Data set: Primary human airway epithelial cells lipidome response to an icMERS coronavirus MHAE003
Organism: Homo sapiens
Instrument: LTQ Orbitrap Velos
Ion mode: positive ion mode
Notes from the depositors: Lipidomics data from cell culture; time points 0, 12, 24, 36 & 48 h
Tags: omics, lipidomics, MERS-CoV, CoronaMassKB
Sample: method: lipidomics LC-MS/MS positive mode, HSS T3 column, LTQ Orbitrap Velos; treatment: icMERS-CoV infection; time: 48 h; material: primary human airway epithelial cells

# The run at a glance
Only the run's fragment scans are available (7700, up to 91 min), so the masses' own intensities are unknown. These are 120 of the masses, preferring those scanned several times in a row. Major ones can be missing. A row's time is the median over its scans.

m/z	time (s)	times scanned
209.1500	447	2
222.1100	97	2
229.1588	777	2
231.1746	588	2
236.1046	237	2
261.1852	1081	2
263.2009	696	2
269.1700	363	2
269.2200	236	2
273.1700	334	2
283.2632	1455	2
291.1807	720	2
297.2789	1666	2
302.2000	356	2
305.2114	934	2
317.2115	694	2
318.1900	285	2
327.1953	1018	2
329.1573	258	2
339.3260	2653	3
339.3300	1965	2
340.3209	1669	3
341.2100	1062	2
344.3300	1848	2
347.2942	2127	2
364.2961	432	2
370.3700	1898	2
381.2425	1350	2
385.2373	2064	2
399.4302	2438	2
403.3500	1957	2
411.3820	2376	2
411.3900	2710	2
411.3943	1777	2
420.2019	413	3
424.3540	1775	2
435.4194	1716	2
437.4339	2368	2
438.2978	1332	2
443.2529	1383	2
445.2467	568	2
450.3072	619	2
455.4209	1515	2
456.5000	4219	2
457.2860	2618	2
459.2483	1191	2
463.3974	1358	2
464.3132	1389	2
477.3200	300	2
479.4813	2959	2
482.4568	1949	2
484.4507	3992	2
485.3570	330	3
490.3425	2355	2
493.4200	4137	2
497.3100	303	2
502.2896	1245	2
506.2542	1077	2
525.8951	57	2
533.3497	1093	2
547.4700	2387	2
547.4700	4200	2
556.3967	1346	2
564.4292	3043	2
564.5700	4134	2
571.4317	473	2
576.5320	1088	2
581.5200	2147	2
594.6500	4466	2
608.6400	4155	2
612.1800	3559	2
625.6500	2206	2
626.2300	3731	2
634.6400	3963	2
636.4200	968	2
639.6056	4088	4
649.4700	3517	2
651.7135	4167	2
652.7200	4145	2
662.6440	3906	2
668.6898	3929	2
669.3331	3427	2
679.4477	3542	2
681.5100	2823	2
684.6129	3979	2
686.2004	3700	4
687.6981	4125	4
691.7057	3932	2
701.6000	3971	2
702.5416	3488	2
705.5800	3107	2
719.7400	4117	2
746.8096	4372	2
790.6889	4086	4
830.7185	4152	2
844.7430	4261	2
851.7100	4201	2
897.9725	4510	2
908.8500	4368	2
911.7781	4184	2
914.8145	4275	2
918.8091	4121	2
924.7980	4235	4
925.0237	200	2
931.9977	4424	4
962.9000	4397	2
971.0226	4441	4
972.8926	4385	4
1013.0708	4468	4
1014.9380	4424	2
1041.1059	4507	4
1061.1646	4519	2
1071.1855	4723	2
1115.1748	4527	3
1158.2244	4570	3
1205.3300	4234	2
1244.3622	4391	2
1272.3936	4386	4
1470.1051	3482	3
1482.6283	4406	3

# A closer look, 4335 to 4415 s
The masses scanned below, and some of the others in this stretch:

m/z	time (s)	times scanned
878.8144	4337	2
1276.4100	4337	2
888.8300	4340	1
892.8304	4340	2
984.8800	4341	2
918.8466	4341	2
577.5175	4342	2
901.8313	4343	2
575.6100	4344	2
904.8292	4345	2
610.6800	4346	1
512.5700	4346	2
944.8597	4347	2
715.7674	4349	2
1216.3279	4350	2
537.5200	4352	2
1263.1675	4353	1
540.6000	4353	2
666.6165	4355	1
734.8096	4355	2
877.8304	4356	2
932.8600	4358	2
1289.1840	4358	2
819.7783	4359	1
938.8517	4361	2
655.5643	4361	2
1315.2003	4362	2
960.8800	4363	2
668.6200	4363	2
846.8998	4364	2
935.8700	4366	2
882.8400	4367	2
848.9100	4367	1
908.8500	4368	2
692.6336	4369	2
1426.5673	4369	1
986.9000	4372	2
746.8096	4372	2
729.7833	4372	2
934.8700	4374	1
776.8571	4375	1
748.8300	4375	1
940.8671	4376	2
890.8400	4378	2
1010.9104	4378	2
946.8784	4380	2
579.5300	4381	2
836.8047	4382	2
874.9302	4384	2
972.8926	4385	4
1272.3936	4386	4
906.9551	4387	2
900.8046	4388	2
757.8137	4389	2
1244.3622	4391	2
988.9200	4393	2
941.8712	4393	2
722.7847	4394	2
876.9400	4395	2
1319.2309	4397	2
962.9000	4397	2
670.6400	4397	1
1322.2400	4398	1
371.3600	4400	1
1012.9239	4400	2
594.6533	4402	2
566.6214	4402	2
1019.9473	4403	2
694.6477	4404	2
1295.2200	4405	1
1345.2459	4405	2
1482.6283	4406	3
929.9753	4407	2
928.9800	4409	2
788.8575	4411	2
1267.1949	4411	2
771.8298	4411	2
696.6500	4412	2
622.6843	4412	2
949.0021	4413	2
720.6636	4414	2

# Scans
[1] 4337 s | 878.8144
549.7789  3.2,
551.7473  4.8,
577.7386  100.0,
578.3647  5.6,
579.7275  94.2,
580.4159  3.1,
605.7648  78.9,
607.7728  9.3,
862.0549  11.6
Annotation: Ion formula C55H108NO6+; adduct and structure open. This scan alone may not settle the call.

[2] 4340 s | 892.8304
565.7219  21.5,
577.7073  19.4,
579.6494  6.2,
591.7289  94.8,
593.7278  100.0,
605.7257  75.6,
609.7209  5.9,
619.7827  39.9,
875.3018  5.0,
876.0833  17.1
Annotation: Best ion formula, uncertain: C56H110NO6+.

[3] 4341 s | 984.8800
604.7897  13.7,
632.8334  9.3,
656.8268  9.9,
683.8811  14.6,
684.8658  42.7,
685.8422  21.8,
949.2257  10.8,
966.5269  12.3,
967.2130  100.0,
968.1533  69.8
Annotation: Best ion formula, uncertain: C63H116NO6+. The selected precursor is its M+2 isotope peak.

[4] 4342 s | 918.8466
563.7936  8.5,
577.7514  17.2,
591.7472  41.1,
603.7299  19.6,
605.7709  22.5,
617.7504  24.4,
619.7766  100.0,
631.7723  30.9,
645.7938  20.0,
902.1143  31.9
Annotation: Best ion formula, uncertain: C58H112NO6+.

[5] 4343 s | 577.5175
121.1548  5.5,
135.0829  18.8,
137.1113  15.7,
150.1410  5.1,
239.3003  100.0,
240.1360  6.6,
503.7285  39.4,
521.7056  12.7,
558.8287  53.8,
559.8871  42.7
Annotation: Ion formula C37H69O4+; adduct and structure open. This scan alone may not settle the call.

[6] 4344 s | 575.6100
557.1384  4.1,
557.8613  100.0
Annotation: Ion formula C40H79O+; adduct and structure open. This scan alone may not settle the call. Some main peaks are unassigned, so the spectrum may be mixed.

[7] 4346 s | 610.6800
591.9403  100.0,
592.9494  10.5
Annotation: Likely inorganic or metal-containing ion.

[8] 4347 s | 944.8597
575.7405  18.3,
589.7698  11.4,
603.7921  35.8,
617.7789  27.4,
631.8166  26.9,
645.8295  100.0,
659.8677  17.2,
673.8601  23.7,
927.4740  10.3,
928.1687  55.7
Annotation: Best ion formula, uncertain: C60H114NO6+. This scan alone may not settle the call.

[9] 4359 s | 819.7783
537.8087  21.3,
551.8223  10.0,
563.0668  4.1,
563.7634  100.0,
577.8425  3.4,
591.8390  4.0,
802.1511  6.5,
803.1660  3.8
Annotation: Ion formula C53H103O5+; adduct and structure open. This scan alone may not settle the call.

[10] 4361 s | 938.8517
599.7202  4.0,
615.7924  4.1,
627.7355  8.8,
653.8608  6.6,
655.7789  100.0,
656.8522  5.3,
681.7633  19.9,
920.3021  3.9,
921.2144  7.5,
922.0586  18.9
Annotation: Best ion formula, uncertain: C61H112NO5+. This scan alone may not settle the call.

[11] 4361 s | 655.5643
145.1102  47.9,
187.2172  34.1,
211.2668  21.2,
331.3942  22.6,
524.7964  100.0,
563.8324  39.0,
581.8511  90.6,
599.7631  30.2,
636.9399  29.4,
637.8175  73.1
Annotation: Best ion formula, uncertain: C43H75O4+. This scan alone may not settle the call.

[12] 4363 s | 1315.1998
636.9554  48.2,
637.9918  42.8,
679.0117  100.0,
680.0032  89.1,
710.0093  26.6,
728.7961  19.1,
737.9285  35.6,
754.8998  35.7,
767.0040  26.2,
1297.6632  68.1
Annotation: Best ion formula, uncertain: C90H156NO4+. Another ion of the same compound would help confirm this. Some main peaks are unassigned, so the spectrum may be mixed.

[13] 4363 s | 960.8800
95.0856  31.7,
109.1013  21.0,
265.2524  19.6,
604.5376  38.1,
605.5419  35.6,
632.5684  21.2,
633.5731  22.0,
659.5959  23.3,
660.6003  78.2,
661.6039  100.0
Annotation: Best ion formula, uncertain: C61H116NO6+. The selected precursor is its M+2 isotope peak.

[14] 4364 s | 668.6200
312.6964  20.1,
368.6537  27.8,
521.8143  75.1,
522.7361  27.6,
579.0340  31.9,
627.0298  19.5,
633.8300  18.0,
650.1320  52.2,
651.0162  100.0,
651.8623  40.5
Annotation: Best ion formula, uncertain: C41H82NO5+. This scan alone may not settle the call.

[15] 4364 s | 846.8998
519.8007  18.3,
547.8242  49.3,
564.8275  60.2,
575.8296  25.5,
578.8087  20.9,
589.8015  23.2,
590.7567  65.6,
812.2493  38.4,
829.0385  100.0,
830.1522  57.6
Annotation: Best ion formula, uncertain: C57H116NO2+. This scan alone may not settle the call.

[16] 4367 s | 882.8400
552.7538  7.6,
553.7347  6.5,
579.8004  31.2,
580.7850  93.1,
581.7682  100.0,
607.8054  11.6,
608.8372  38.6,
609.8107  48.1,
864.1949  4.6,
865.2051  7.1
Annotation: Best ion formula, uncertain: C55H110NO6+. The selected precursor is its M+2 isotope peak.

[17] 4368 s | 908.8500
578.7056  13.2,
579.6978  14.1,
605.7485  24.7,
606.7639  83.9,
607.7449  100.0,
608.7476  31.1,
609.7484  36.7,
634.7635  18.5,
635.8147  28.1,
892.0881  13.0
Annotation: Best ion formula, uncertain: C57H112NO6+. The selected precursor is its M+2 isotope peak.

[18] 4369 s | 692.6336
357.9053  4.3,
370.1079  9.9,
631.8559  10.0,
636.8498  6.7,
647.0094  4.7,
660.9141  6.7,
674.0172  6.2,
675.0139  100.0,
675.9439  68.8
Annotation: Ion formula C47H82NO2+; adduct and structure open. This scan alone may not settle the call.

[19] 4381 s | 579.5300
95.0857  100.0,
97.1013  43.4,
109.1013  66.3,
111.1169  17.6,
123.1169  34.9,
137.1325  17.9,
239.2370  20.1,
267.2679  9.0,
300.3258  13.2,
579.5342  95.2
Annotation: Best ion formula, uncertain: C37H71O4+.
Peaks:
- 579.5342 precursor
- 267.2679 C18H35O+
- 239.2370 C16H31O+
- 137.1325 C10H17+
- 123.1169 C9H15+
- 111.1169 C8H15+
- 109.1013 C8H13+
- 97.1013 C7H13+
- 95.0857 C7H11+

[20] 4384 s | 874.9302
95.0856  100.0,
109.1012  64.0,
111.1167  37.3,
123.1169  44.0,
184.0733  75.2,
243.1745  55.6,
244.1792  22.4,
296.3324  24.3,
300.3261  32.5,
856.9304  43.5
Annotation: Small ions: 123.1169 C9H15+, 111.1167 C8H15+, 109.1012 C8H13+, 95.0856 C7H11+.

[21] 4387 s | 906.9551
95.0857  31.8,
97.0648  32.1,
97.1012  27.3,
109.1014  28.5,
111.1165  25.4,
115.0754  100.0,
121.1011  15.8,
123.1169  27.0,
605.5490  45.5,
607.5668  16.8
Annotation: Small ions: 123.1169 C9H15+, 121.1011 C9H13+, 111.1165 C8H15+, 109.1014 C8H13+, 97.1012 C7H13+, 95.0857 C7H11+.

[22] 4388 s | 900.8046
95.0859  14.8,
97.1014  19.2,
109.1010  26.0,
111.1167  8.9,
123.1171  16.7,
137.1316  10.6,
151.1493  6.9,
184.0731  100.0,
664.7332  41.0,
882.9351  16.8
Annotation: Small ions: 151.1493 C11H19+, 123.1171 C9H15+, 111.1167 C8H15+, 109.1010 C8H13+, 97.1014 C7H13+, 95.0859 C7H11+.

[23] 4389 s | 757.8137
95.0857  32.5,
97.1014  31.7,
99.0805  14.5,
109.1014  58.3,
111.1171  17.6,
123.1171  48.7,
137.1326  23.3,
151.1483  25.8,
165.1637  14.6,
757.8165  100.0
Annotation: Tentative formulas, best first: C53H105O+ 0.61. The first would be C53H104O as [M+H]+. If C53H105O+: peaks explained: 165.1637 C12H21+, 151.1483 C11H19+, 137.1326 C10H17+, 123.1171 C9H15+, 111.1171 C8H15+, 109.1014 C8H13+, 99.0805 C6H11O+, 97.1014 C7H13+, 95.0857 C7H11+.

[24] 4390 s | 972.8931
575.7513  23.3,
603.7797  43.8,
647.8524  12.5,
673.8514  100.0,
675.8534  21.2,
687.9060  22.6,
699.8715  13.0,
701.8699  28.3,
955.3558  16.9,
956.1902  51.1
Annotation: Best ion formula, uncertain: C62H118NO6+.

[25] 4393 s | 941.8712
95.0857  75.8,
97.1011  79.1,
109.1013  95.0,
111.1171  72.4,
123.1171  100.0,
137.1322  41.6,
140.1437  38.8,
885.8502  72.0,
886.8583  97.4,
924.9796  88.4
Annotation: Small ions: 140.1437 C9H18N+, 137.1322 C10H17+, 123.1171 C9H15+, 111.1171 C8H15+, 109.1013 C8H13+, 97.1011 C7H13+, 95.0857 C7H11+.

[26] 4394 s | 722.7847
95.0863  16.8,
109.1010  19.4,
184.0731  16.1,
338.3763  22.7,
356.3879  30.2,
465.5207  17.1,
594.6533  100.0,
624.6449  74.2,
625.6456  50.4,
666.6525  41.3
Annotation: Small ions: 109.1010 C8H13+, 95.0863 C7H11+.

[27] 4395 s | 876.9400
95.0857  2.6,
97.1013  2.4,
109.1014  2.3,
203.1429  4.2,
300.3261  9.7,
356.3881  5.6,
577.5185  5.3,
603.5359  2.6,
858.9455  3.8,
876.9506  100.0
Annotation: Small ions: 109.1014 C8H13+, 97.1013 C7H13+, 95.0857 C7H11+.

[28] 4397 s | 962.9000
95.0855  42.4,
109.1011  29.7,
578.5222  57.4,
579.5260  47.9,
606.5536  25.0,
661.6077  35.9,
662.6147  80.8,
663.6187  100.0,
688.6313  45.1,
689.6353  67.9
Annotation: Best ion formula, uncertain: C61H118NO6+. The selected precursor is its M+2 isotope peak.

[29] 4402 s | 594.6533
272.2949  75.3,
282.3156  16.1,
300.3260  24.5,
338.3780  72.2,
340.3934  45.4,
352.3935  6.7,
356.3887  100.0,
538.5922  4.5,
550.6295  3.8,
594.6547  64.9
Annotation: Ion formula C40H84NO+; adduct and structure open.
Peaks:
- 594.6547 precursor
- 538.5922 C36H76NO+ (loss of C4H8)
- 356.3887 C23H50NO+
- 352.3935 C24H50N+
- 340.3934 C23H50N+
- 338.3780 C23H48N+
- 300.3260 C19H42NO+
- 282.3156 C19H40N+
- 272.2949 C17H38NO+

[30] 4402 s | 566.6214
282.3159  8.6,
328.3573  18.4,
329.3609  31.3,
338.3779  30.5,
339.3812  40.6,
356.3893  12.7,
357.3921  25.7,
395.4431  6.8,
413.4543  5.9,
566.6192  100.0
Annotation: Best ion formula, uncertain: C38H80NO+.

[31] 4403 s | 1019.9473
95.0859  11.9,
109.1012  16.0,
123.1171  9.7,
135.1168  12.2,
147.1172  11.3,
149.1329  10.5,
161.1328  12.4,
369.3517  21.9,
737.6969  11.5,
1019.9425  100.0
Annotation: Small ions: 161.1328 C12H17+, 149.1329 C11H17+, 147.1172 C11H15+, 135.1168 C10H15+, 123.1171 C9H15+, 109.1012 C8H13+, 95.0859 C7H11+.

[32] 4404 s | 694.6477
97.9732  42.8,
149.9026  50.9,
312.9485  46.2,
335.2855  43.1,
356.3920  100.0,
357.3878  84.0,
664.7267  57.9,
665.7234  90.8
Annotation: Best ion formula, uncertain: C47H84NO2+. Another ion of the same compound would help confirm this.

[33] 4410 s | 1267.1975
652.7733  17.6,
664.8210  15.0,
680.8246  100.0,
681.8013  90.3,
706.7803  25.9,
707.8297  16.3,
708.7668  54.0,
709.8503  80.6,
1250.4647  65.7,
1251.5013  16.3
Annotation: Best ion formula, uncertain: C86H156NO4+. Another ion of the same compound would help confirm this. Some main peaks are unassigned, so the spectrum may be mixed.

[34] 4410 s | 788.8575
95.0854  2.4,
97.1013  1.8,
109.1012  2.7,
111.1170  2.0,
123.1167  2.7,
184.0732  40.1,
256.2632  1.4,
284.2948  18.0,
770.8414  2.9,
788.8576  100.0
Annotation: Small ions: 123.1167 C9H15+, 109.1012 C8H13+, 95.0854 C7H11+.

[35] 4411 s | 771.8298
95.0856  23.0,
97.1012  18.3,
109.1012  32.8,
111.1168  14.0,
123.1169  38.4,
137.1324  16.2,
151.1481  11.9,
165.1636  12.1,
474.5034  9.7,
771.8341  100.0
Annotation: Small ions: 165.1636 C12H21+, 151.1481 C11H19+, 137.1324 C10H17+, 123.1169 C9H15+, 111.1168 C8H15+, 109.1012 C8H13+, 97.1012 C7H13+, 95.0856 C7H11+.

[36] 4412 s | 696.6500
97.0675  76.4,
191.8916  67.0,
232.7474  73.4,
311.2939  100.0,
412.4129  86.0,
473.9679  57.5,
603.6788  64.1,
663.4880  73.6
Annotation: Ion formula C43H86NO5+; adduct and structure open.

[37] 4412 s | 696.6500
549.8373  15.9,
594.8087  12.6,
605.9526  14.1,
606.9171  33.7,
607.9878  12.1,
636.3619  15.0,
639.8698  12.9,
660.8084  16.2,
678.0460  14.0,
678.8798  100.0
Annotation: Best ion formula, uncertain: C43H86NO5+.

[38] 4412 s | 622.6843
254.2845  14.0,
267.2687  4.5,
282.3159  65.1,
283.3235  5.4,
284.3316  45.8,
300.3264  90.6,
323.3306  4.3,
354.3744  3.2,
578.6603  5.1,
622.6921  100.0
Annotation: Tentative formulas, best first: C42H88NO+ 0.78. If C42H88NO+: fragments: 578.6603 C40H84N+, 323.3306 C22H43O+, 300.3264 C19H42NO+, 284.3316 C19H42N+, 282.3159 C19H40N+, 267.2687 C18H35O+, 254.2845 C17H36N+.

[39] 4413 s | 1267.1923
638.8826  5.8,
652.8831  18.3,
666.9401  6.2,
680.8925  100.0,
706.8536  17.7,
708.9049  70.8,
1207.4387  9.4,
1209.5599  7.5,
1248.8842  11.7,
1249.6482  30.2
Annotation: Best ion formula, uncertain: C86H156NO4+. Another ion of the same compound would help confirm this. Some main peaks are unassigned, so the spectrum may be mixed.

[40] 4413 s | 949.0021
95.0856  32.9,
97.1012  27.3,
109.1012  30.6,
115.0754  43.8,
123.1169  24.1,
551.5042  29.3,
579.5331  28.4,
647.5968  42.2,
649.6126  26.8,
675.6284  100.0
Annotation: Small ions: 123.1169 C9H15+, 109.1012 C8H13+, 97.1012 C7H13+, 95.0856 C7H11+.

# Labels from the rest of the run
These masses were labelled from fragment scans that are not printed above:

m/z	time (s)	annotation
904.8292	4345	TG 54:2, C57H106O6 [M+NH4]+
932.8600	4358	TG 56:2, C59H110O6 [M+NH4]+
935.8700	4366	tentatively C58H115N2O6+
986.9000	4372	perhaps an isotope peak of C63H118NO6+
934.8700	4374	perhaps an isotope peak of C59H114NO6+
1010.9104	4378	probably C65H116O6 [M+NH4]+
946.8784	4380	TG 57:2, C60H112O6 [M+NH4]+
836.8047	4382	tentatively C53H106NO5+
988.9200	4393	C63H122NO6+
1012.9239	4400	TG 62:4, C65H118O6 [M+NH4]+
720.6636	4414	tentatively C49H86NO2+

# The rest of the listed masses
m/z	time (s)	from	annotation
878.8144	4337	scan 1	probably C55H108NO6+
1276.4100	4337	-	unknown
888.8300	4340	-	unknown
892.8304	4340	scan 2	tentatively C56H110NO6+
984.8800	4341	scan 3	perhaps an isotope peak of C63H116NO6+
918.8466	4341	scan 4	tentatively C58H112NO6+
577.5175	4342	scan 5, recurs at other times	probably C37H69O4+ (perhaps background, or a peak's tail)
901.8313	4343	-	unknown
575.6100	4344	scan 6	probably C40H79O+ (the spectrum may be mixed)
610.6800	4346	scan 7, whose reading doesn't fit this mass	unknown
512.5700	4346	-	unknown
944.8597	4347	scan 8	tentatively C60H114NO6+
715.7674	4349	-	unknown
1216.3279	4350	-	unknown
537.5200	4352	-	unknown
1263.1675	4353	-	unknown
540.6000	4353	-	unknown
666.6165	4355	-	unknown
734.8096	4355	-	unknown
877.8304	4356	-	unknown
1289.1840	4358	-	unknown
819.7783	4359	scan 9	probably C53H103O5+
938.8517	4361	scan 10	tentatively C61H112NO5+
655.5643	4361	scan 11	tentatively C43H75O4+
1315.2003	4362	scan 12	tentatively C90H156NO4+ (the spectrum may be mixed)
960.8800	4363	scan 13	perhaps an isotope peak of C61H116NO6+
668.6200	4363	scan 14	tentatively C41H82NO5+
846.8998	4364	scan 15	tentatively C57H116NO2+
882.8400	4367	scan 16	perhaps an isotope peak of C55H110NO6+
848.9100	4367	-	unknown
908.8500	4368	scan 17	perhaps an isotope peak of C57H112NO6+
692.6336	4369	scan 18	probably C47H82NO2+
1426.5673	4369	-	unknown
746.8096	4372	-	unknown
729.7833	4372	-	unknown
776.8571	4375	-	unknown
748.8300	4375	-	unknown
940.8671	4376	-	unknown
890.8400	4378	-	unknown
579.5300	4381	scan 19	tentatively C37H71O4+
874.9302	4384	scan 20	unknown
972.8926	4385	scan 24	tentatively C62H118NO6+
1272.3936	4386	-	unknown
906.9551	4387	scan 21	unknown
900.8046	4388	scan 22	unknown
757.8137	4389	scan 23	unknown
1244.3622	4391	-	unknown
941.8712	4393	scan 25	unknown
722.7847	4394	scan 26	unknown
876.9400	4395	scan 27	unknown
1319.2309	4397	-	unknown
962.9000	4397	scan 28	perhaps an isotope peak of C61H118NO6+
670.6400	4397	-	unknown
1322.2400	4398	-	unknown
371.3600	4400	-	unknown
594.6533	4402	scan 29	C40H84NO+
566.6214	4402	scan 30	tentatively C38H80NO+
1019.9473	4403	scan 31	unknown
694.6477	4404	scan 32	tentatively C47H84NO2+
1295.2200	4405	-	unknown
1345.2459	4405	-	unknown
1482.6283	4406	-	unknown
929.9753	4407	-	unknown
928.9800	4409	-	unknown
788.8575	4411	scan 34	unknown
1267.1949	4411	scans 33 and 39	tentatively C86H156NO4+ (the spectrum may be mixed)
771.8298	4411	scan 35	unknown
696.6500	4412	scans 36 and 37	probably C43H86NO5+
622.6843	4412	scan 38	unknown
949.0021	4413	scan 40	unknown